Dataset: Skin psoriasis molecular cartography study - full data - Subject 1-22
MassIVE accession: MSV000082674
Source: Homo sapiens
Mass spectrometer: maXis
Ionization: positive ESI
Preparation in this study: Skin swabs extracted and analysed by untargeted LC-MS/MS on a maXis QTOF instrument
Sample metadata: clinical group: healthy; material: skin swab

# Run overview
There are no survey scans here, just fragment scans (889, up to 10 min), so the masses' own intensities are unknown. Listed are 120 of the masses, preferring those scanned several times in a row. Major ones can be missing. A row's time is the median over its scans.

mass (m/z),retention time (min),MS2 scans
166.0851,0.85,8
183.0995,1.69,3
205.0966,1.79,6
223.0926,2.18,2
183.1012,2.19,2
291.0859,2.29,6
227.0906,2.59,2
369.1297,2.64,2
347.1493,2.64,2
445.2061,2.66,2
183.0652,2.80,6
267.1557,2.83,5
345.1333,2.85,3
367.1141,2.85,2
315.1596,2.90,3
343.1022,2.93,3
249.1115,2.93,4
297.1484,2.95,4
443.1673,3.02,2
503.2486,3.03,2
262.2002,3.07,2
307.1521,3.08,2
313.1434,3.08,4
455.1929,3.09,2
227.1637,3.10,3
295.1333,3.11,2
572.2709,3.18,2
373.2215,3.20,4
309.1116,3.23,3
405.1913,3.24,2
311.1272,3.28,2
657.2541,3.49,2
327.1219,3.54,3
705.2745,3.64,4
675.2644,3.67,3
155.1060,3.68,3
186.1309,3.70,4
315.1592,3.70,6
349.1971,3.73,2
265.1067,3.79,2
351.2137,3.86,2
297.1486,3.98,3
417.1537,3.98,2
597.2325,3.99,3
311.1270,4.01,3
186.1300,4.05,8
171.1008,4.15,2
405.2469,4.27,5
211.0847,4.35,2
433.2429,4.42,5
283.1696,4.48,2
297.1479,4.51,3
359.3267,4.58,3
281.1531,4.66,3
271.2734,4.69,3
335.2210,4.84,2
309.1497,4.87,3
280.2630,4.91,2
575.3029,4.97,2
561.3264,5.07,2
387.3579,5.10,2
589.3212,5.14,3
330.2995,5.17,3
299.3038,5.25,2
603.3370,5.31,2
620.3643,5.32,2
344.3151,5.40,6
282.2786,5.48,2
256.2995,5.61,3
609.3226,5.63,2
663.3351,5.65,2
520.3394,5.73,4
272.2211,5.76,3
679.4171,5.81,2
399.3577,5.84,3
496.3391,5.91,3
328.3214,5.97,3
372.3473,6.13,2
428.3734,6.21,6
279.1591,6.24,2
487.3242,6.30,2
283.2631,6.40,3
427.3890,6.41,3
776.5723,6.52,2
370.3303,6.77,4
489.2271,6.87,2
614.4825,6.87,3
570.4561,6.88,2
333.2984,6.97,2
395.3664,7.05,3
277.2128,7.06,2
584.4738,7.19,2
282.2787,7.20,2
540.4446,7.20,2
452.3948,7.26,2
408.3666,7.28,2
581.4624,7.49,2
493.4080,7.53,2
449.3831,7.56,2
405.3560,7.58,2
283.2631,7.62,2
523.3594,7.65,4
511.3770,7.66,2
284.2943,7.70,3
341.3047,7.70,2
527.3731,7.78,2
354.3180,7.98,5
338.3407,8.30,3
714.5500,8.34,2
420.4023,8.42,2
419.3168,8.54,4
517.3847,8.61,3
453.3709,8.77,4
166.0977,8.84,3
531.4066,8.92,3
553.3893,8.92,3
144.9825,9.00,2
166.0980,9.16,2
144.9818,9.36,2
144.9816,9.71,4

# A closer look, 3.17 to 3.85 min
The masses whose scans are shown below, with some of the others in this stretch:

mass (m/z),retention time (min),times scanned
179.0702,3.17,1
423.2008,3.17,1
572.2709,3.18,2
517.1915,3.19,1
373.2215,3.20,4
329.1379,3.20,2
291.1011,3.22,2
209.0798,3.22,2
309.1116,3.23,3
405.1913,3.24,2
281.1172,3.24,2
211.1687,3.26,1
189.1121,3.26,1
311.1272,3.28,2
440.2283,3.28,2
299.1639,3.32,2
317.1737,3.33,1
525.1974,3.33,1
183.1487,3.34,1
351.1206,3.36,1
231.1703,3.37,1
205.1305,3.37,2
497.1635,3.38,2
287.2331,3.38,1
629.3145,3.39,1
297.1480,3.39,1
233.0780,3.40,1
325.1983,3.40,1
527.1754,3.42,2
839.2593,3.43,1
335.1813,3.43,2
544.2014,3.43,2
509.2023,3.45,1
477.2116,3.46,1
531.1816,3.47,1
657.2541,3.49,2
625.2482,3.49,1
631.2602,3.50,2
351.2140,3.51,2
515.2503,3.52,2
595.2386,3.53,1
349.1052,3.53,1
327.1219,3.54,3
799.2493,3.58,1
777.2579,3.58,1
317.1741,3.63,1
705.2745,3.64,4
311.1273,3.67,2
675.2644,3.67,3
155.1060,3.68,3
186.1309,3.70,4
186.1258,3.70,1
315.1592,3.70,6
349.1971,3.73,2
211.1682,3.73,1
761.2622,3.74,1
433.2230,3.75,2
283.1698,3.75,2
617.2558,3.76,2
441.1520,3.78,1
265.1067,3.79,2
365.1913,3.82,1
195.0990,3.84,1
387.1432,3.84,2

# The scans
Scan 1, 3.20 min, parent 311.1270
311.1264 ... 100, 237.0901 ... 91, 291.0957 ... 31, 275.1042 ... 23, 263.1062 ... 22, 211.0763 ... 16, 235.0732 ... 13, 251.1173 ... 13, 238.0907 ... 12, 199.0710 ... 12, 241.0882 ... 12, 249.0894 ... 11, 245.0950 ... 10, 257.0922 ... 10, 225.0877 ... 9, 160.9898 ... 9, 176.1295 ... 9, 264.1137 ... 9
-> Likely formula C19H18O4 ([M+H]+, ion C19H19O4+).
Peak formulas, by exact mass:
- 311.1264 C19H19O4+ (precursor)
- 275.1042 C19H15O2+
- 263.1062 C18H15O2+
- 249.0894 C17H13O2+
- 245.0950 C18H13O+
- 237.0901 C16H13O2+
- 235.0732 C16H11O2+
- 211.0763 C14H11O2+

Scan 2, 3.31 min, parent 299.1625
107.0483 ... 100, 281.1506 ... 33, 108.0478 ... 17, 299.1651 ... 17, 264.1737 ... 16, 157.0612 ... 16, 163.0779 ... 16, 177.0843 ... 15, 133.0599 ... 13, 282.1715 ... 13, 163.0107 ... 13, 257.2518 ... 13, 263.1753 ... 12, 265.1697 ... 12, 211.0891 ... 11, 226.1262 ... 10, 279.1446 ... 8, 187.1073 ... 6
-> Ion formula probably C19H23O3+.

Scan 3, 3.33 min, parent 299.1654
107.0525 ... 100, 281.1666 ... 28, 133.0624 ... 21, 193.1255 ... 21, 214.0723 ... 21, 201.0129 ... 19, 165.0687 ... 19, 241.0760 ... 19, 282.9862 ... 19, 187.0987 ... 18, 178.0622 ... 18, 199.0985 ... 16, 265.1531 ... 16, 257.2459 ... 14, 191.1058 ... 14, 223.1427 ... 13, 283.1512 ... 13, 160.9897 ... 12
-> Ion formula probably C19H23O3+. A better scan would help confirm this. Some main peaks are unassigned, so the spectrum may be mixed.

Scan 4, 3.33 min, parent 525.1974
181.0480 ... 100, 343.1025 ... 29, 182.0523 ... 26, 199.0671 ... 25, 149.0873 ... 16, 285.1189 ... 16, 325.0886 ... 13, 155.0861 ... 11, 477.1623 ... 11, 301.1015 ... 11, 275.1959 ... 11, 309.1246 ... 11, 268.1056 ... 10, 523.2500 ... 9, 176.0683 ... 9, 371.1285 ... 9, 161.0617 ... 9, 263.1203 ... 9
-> Ion formula probably C25H33O12+. A better scan would help confirm this.
Peak formulas, by exact mass:
- 343.1025 C15H19O9+
- 325.0886 C15H17O8+
- 285.1189 C10H21O9+
- 181.0480 C9H9O4+
- 155.0861 C12H11+

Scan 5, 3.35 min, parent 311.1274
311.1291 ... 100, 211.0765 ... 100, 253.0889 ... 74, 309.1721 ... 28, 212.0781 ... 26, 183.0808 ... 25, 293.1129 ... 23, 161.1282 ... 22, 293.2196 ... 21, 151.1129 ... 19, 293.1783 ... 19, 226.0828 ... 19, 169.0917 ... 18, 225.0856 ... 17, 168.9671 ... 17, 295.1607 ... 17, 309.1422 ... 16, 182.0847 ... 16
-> Likely formula C19H18O4 ([M+H]+, ion C19H19O4+). Some main peaks are unassigned, so the spectrum may be mixed.

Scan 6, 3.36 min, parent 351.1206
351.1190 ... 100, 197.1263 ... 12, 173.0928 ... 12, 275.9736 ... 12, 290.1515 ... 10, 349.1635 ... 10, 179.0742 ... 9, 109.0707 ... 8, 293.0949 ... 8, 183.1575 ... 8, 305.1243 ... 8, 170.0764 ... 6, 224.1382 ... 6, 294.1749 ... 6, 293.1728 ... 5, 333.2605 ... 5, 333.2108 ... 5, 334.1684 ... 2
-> Ion formula probably C19H20NaO5+. This ion alone may not settle the call.

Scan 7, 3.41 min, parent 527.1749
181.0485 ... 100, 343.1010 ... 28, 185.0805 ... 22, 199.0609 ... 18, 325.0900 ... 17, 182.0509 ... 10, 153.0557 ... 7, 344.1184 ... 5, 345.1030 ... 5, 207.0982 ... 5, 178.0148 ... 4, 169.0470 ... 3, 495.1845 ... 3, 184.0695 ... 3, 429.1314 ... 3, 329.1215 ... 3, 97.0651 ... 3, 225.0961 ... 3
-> Likely formula C24H30O13 ([M+H]+, ion C24H31O13+).
Ranked candidates for C24H30O13 [M+H]+:
- COc1cc(C(=O)OCC2OC(Oc3cc(OC)c(OC)c(OC)c3)C(O)C(O)C2O)cc(OC)c1O (20%)
- COc1cc(OC)c(OC2OC(COC(=O)c3cc(OC)c(O)c(OC)c3)C(O)C(O)C2O)c(OC)c1 (in silico) (3%)
- something else (77%)
Peak formulas, by exact mass:
- 343.1010 C15H19O9+
- 325.0900 C15H17O8+
- 199.0609 C9H11O5+
- 185.0805 C9H13O4+
- 181.0485 C9H9O4+

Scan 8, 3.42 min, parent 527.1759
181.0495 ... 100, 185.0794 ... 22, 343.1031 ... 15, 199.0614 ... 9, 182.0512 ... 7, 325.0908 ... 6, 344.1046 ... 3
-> [M+H]+ of C24H30O13; a weak lead is COc1cc(C(=O)OCC2OC(Oc3cc(OC)c(OC)c(OC)c3)C(O)C(O)C2O)cc(OC)c1O or something close to it. Likely class: Tannins.
Ranked candidates for C24H30O13 [M+H]+:
- COc1cc(C(=O)OCC2OC(Oc3cc(OC)c(OC)c(OC)c3)C(O)C(O)C2O)cc(OC)c1O (12%)
- COc1cc(OC)c(OC2OC(COC(=O)c3cc(OC)c(O)c(OC)c3)C(O)C(O)C2O)c(OC)c1 (in silico) (4%)
- something else (84%)
Peak formulas, by exact mass:
- 343.1031 C15H19O9+
- 325.0908 C15H17O8+
- 185.0794 C9H13O4+
- 181.0495 C9H9O4+

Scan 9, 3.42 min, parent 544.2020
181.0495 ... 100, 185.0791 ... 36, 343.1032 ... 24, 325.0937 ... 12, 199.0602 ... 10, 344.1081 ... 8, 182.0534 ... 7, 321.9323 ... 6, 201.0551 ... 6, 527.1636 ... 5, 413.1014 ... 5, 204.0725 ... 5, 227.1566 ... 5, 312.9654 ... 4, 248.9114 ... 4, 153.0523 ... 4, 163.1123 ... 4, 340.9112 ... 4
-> Appears at about the same time as scan 8, and together they fit one molecule, C24H30O13, as [M+H]+ there and [M+NH4]+ here. [M+NH4]+ of C24H30O13; a weak lead is COc1cc(C(=O)OCC2OC(Oc3cc(OC)c(OC)c(OC)c3)C(O)C(O)C2O)cc(OC)c1O or something close to it. Likely class: Tannins.
Ranked candidates for C24H30O13 [M+NH4]+:
- COc1cc(C(=O)OCC2OC(Oc3cc(OC)c(OC)c(OC)c3)C(O)C(O)C2O)cc(OC)c1O (38%)
- something else (62%)
Peak formulas, by exact mass:
- 343.1032 C15H19O9+
- 201.0551 C12H9O3+
- 199.0602 C9H11O5+
- 185.0791 C9H13O4+
- 181.0495 C9H9O4+

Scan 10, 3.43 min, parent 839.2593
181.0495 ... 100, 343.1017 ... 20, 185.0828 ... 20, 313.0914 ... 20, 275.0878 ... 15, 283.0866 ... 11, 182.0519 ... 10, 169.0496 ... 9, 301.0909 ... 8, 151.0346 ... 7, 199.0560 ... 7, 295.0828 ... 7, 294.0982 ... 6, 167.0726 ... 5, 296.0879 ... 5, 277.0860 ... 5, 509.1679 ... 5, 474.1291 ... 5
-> Likely formula C38H46O21 ([M+H]+, ion C38H47O21+). Likely class: Tannins.
Peak formulas, by exact mass:
- 343.1017 C15H19O9+
- 313.0914 C14H17O8+
- 301.0909 C13H17O8+
- 295.0828 C14H15O7+
- 277.0860 C18H13O3+
- 181.0495 C9H9O4+
- 169.0496 C8H9O4+

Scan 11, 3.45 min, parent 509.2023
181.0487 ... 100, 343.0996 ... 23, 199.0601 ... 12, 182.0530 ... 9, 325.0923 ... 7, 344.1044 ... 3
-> Likely formula C25H32O11 ([M+H]+, ion C25H33O11+). Likely class: Tannins.
Peak formulas, by exact mass:
- 343.0996 C15H19O9+
- 325.0923 C15H17O8+
- 199.0601 C9H11O5+
- 181.0487 C9H9O4+

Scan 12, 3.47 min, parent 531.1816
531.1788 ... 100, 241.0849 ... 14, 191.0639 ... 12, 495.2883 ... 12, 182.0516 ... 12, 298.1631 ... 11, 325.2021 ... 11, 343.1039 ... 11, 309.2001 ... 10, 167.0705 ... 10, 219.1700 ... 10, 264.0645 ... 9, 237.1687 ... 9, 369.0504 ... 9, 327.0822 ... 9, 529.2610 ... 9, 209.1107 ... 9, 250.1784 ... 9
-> Comes out with scan 11, and together they fit one molecule, C25H32O11, as [M+H]+ there and [M+Na]+ here. So this ion is probably C25H32NaO11+.

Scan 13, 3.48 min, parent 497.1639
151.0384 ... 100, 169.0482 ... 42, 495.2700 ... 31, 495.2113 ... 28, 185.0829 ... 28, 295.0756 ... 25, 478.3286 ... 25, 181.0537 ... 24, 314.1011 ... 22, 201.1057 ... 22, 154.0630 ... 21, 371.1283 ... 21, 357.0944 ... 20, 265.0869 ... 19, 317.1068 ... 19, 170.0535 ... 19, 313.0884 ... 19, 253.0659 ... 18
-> The ion is C23H29O12+. A better scan would help confirm this.

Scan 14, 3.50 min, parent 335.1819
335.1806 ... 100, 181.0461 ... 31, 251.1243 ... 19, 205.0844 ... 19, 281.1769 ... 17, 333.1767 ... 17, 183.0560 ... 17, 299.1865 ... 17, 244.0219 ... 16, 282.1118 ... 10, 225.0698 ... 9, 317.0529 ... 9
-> Ion formula probably C17H28NaO5+. This ion alone may not settle the call.

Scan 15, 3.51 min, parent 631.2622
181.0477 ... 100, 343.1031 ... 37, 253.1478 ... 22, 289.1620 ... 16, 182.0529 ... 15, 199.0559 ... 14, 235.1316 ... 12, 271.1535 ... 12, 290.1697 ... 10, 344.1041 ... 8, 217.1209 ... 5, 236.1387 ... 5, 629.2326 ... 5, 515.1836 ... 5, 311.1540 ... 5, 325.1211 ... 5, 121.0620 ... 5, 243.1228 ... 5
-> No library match. Formula candidates: C33H40N2NaO9+, score 0.11.

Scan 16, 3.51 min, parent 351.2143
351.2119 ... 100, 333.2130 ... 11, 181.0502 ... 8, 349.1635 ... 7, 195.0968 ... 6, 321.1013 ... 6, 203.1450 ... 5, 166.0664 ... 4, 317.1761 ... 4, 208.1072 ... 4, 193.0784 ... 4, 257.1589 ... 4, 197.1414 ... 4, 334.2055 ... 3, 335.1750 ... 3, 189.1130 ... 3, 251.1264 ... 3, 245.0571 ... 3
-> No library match. No formula scored well.

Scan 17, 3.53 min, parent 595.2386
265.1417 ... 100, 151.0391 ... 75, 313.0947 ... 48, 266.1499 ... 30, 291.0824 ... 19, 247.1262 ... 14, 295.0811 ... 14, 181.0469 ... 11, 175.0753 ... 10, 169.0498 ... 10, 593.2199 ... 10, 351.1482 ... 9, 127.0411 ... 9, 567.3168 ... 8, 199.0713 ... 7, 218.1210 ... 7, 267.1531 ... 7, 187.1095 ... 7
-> The ion is C29H39O13+.
Ranked candidates for C29H38O13 [M+H]+:
- COc1cc(C(=O)OCC2OC(OC3CC4(C)COC(C)(C3)C4(O)C=CC(C)=CC(=O)O)C(O)C(O)C2O)ccc1O (37%)
- something else (63%)
Peak formulas, by exact mass:
- 295.0811 C14H15O7+
- 266.1499 C15H22O4+•
- 265.1417 C15H21O4+
- 175.0753 C11H11O2+
- 169.0498 C8H9O4+
- 151.0391 C8H7O3+

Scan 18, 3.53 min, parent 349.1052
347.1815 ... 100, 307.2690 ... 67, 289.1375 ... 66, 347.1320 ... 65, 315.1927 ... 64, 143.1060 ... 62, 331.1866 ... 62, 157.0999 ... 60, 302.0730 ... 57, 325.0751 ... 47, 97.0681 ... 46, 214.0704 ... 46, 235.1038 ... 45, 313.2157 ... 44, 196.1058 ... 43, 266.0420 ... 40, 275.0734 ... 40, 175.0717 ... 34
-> The ion is C19H18NaO5+. This ion alone may not settle the call. Some main peaks are unassigned, so the spectrum may be mixed.

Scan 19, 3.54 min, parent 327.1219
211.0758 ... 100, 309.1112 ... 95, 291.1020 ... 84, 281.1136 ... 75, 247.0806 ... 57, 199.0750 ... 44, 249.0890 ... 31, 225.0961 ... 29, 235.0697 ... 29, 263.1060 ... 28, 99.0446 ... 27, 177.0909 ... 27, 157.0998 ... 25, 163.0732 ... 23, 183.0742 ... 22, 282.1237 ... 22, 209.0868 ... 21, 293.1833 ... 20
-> Likely formula C19H18O5 ([M+H]+, ion C19H19O5+).

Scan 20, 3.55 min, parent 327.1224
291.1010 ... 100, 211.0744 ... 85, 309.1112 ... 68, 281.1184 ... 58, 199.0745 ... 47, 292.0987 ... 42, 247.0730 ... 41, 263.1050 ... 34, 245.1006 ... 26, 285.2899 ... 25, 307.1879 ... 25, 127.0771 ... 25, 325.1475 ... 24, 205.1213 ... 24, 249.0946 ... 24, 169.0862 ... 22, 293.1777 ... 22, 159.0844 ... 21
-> Likely formula C19H18O5 ([M+H]+, ion C19H19O5+).
Peak formulas, by exact mass:
- 309.1112 C19H17O4+
- 291.1010 C19H15O3+
- 281.1184 C18H17O3+
- 263.1050 C18H15O2+
- 247.0730 C17H11O2+
- 211.0744 C14H11O2+
- 199.0745 C13H11O2+
- 169.0862 C9H13O3+

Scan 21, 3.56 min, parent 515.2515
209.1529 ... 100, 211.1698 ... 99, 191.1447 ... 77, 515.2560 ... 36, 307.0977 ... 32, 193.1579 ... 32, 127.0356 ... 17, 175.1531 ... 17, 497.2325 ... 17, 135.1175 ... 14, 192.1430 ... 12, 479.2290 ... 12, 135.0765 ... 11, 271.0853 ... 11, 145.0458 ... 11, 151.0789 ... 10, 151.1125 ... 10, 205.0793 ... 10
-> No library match. No formula scored well. Neutral losses: 2 H2O to 479.2290, C12H20O10 to 191.1447. By mass alone: 151.1125 C10H15O+, 135.1175 C10H15+.

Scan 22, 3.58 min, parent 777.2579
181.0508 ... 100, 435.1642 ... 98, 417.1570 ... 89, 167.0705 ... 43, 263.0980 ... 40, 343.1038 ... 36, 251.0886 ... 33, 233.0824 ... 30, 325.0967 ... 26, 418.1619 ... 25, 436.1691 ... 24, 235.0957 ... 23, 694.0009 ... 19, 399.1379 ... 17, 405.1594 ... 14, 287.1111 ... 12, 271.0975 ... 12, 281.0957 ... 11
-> Ion formula probably C37H45O18+.
Peak formulas, by exact mass:
- 435.1642 C22H27O9+
- 417.1570 C15H29O13+
- 405.1594 C14H29O13+
- 399.1379 C29H19O2+
- 343.1038 C15H19O9+
- 287.1111 C13H19O7+
- 281.0957 C21H13O+
- 271.0975 C16H15O4+
- 235.0957 C13H15O4+
- 167.0705 C9H11O3+

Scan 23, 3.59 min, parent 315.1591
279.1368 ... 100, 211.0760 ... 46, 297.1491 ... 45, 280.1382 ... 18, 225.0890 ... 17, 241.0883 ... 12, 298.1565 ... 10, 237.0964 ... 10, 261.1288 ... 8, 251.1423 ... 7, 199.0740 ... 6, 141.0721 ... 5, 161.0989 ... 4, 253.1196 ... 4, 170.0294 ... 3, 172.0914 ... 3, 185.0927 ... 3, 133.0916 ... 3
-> [M+H]+ of C19H22O4; a weak lead is Oc1ccc2cc1Oc1ccc(cc1)CCC(O)CC(O)CC2 or something close to it.
Ranked candidates for C19H22O4 [M+H]+:
- Oc1ccc2cc1Oc1ccc(cc1)CCC(O)CC(O)CC2 (18%)
- Oc1ccc2cc1Oc1ccc(cc1)CCCCC(O)C(O)C2 (in silico) (4%)
- Oc1ccc2cc1Oc1ccc(cc1)C(O)CCCC(O)CC2 (4%)
- Oc1ccc2cc1Oc1ccc(cc1)C(O)CC(O)CCCC2 (3%)
- something else (71%)
Peak formulas, by exact mass:
- 298.1565 C19H22O3+•
- 297.1491 C19H21O3+
- 279.1368 C19H19O2+
- 261.1288 C19H17O+
- 251.1423 C18H19O+
- 225.0890 C15H13O2+
- 211.0760 C14H11O2+
- 199.0740 C13H11O2+

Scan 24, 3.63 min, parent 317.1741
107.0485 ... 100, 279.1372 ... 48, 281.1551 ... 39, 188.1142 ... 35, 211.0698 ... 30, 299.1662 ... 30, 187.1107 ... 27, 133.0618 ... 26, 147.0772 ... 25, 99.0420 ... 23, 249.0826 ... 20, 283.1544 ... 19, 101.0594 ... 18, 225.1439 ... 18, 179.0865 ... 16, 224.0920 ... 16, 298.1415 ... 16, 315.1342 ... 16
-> Likely formula C19H24O4 ([M+H]+, ion C19H25O4+). Some main peaks are unassigned, so the spectrum may be mixed.

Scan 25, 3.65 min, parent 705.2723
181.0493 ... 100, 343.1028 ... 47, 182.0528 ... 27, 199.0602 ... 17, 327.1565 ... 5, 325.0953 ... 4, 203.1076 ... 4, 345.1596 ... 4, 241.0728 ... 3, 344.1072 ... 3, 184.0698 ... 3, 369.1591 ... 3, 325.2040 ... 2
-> The ion is C35H45O15+. Likely class: Lignan glycosides.
Peak formulas, by exact mass:
- 343.1028 C15H19O9+
- 327.1565 C20H23O4+
- 199.0602 C9H11O5+
- 181.0493 C9H9O4+

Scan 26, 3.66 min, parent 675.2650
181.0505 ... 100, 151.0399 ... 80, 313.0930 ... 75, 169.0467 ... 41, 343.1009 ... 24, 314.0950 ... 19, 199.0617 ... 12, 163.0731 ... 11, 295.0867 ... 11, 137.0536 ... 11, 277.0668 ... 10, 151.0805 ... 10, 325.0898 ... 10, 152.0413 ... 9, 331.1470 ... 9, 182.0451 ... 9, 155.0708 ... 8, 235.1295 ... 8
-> [M+H]+ of C34H42O14; a weak lead is COc1cc(CC(CO)C(CO)Cc2ccc(OC3OC(COC(=O)c4ccc(O)c(OC)c4)C(O)C(O)C3O)c(OC)c2)ccc1O or something close to it. Likely class: Lignan glycosides.
Peak formulas, by exact mass:
- 343.1009 C15H19O9+
- 331.1470 C26H19+
- 325.0898 C15H17O8+
- 313.0930 C14H17O8+
- 181.0505 C9H9O4+
- 155.0708 C8H11O3+
- 151.0399 C8H7O3+

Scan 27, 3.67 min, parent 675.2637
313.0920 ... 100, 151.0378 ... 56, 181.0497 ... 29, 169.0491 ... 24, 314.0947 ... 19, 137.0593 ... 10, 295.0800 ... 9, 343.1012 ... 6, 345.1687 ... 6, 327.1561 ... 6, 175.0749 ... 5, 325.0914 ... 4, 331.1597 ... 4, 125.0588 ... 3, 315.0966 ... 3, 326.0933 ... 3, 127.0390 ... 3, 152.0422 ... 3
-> The ion is C34H43O14+. Likely class: Lignan glycosides.
Peak formulas, by exact mass:
- 345.1687 C20H25O5+
- 343.1012 C15H19O9+
- 327.1561 C20H23O4+
- 325.0914 C15H17O8+
- 313.0920 C14H17O8+
- 295.0800 C14H15O7+
- 181.0497 C9H9O4+
- 175.0749 C11H11O2+
- 169.0491 C8H9O4+
- 151.0378 C8H7O3+
- 137.0593 C8H9O2+

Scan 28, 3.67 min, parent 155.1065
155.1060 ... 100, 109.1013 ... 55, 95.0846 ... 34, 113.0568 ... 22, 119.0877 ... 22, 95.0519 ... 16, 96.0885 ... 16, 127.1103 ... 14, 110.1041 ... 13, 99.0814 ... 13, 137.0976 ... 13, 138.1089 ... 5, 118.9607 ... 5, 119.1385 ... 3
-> Likely formula C9H14O2 ([M+H]+, ion C9H15O2+). Likely class: Lactones. A better scan would help confirm this.
Ranked candidates for C9H14O2 [M+H]+:
- 5-pent-1-enyloxolan-2-one, CCCC=CC1CCC(=O)O1 (14%)
- 5-(3-methylbut-1-enyl)oxolan-2-one, CC(C)C=CC1CCC(=O)O1 (3%)
- something else (83%)
Peak formulas, by exact mass:
- 155.1060 C9H15O2+ (precursor)
- 127.1103 C8H15O+
- 109.1013 C8H13+
- 99.0814 C6H11O+
- 95.0846 C7H11+

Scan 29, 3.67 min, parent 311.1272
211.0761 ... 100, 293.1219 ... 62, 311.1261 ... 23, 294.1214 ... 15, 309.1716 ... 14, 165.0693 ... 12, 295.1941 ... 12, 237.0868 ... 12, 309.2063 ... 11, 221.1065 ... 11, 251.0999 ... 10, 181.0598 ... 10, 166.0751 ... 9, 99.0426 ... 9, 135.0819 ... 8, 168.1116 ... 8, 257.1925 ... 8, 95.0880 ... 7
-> Likely formula C19H18O4 ([M+H]+, ion C19H19O4+). Some main peaks are unassigned, so the spectrum may be mixed.

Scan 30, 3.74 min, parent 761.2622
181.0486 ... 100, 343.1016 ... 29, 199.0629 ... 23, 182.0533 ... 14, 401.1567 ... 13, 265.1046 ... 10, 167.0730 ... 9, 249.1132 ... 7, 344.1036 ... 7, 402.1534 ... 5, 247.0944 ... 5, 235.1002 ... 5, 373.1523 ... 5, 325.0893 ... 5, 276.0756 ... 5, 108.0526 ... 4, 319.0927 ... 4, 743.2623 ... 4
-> Likely formula C37H44O17 ([M+H]+, ion C37H45O17+). Likely class: Lignan glycosides.
Ranked candidates for C37H44O17 [M+H]+:
- COc1cc(C(=O)OCC2OC(Oc3c(OC)cc(C4OCC5C(c6cc(OC)c(O)c(OC)c6)OCC45)cc3OC)C(O)C(O)C2O)cc(OC)c1O (in silico) (21%)
- something else (79%)
Peak formulas, by exact mass:
- 401.1567 C22H25O7+
- 343.1016 C15H19O9+
- 325.0893 C15H17O8+
- 265.1046 C14H17O5+
- 249.1132 C14H17O4+
- 247.0944 C14H15O4+
- 181.0486 C9H9O4+

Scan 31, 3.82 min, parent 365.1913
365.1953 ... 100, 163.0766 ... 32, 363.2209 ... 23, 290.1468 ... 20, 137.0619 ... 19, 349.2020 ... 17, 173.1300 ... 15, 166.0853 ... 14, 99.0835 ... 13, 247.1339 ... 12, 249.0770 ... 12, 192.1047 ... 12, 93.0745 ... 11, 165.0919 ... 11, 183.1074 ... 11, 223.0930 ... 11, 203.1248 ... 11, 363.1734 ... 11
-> Ion formula probably C18H30NaO6+. This ion alone may not settle the call.

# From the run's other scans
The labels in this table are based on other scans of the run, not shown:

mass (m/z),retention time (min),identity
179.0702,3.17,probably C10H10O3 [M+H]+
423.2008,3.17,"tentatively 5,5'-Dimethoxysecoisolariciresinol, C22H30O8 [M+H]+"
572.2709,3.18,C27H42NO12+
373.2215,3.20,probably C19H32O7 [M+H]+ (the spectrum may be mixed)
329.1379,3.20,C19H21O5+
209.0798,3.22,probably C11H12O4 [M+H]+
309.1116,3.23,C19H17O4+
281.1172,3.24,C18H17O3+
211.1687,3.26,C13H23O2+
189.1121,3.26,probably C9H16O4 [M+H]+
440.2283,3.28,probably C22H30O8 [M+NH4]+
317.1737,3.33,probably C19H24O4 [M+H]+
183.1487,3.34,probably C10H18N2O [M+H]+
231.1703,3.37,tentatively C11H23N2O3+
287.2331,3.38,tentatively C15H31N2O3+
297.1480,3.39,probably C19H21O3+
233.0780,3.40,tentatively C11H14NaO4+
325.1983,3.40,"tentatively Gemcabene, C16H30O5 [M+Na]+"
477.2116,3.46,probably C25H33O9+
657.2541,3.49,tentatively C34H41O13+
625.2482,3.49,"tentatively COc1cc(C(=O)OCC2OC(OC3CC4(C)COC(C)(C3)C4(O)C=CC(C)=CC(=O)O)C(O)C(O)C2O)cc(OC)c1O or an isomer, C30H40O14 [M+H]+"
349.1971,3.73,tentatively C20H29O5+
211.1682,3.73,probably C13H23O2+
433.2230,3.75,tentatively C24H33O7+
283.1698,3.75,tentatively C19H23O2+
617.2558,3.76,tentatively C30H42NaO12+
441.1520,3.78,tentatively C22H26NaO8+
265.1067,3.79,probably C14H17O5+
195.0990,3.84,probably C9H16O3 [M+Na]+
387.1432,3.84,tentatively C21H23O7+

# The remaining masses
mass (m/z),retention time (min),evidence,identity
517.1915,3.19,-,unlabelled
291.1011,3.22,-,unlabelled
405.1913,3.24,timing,"probably [M+H-H2O]+ of the molecule that gives 423.2008 (tentatively 5,5'-Dimethoxysecoisolariciresinol)"
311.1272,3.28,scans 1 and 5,probably C19H18O4 [M+H]+
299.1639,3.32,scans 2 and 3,tentatively C19H23O3+
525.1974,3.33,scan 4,tentatively C25H33O12+
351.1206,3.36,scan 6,tentatively C19H20NaO5+
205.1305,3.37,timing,probably [M+Na]+ of the molecule that gives 183.1487 (C10H18N2O)
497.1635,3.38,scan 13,probably C23H29O12+
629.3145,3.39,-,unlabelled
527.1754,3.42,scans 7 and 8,"tentatively COc1cc(C(=O)OCC2OC(Oc3cc(OC)c(OC)c(OC)c3)C(O)C(O)C2O)cc(OC)c1O or an isomer, C24H30O13 [M+H]+"
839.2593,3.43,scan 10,probably C38H46O21 [M+H]+
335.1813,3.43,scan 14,tentatively C17H28NaO5+
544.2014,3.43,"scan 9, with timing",probably [M+NH4]+ of the molecule that gives 527.1754 (C24H30O13)
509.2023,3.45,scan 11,probably C25H32O11 [M+H]+
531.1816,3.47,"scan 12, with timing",probably [M+Na]+ of the molecule that gives 509.2023 (C25H32O11)
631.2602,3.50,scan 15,unlabelled
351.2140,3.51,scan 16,unlabelled
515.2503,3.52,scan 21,unlabelled
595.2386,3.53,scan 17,C29H39O13+
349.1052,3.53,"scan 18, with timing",probably [M+Na]+ of the molecule that gives 327.1219 (C19H18O5)
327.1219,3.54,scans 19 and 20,probably C19H18O5 [M+H]+
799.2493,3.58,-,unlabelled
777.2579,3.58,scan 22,tentatively C37H45O18+
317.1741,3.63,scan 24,probably C19H24O4 [M+H]+ (the spectrum may be mixed)
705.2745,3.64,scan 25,C35H45O15+
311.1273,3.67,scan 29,probably C19H18O4 [M+H]+ (the spectrum may be mixed)
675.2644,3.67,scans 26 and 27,"tentatively COc1cc(CC(CO)C(CO)Cc2ccc(OC3OC(COC(=O)c4ccc(O)c(OC)c4)C(O)C(O)C3O)c(OC)c2)ccc1O or an isomer, C34H42O14 [M+H]+"
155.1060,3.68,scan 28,probably C9H14O2 [M+H]+
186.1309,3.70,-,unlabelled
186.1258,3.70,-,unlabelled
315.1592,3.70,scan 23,"tentatively Oc1ccc2cc1Oc1ccc(cc1)CCC(O)CC(O)CC2 or an isomer, C19H22O4 [M+H]+"
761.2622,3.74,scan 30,probably C37H44O17 [M+H]+
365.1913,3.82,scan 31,tentatively C18H30NaO6+

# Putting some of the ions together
- At 3.17 min, 2 masses probably come from one molecule, tentatively 5,5'-Dimethoxysecoisolariciresinol (C22H30O8): 423.2008 [M+H]+ and 405.1913 [M+H-H2O]+.
- At 3.34 min, 2 masses probably come from one molecule, C10H18N2O: 183.1487 [M+H]+ and 205.1305 [M+Na]+.
- At 3.42 min, 2 masses probably come from one molecule, tentatively COc1cc(C(=O)OCC2OC(Oc3cc(OC)c(OC)c(OC)c3)C(O)C(O)C2O)cc(OC)c1O or an isomer (C24H30O13): 527.1754 [M+H]+ and 544.2014 [M+NH4]+.
- At 3.45 min, 2 masses probably come from one molecule, C25H32O11: 509.2023 [M+H]+ and 531.1816 [M+Na]+.
- At 3.54 min, 2 masses probably come from one molecule, C19H18O5: 327.1219 [M+H]+ and 349.1052 [M+Na]+.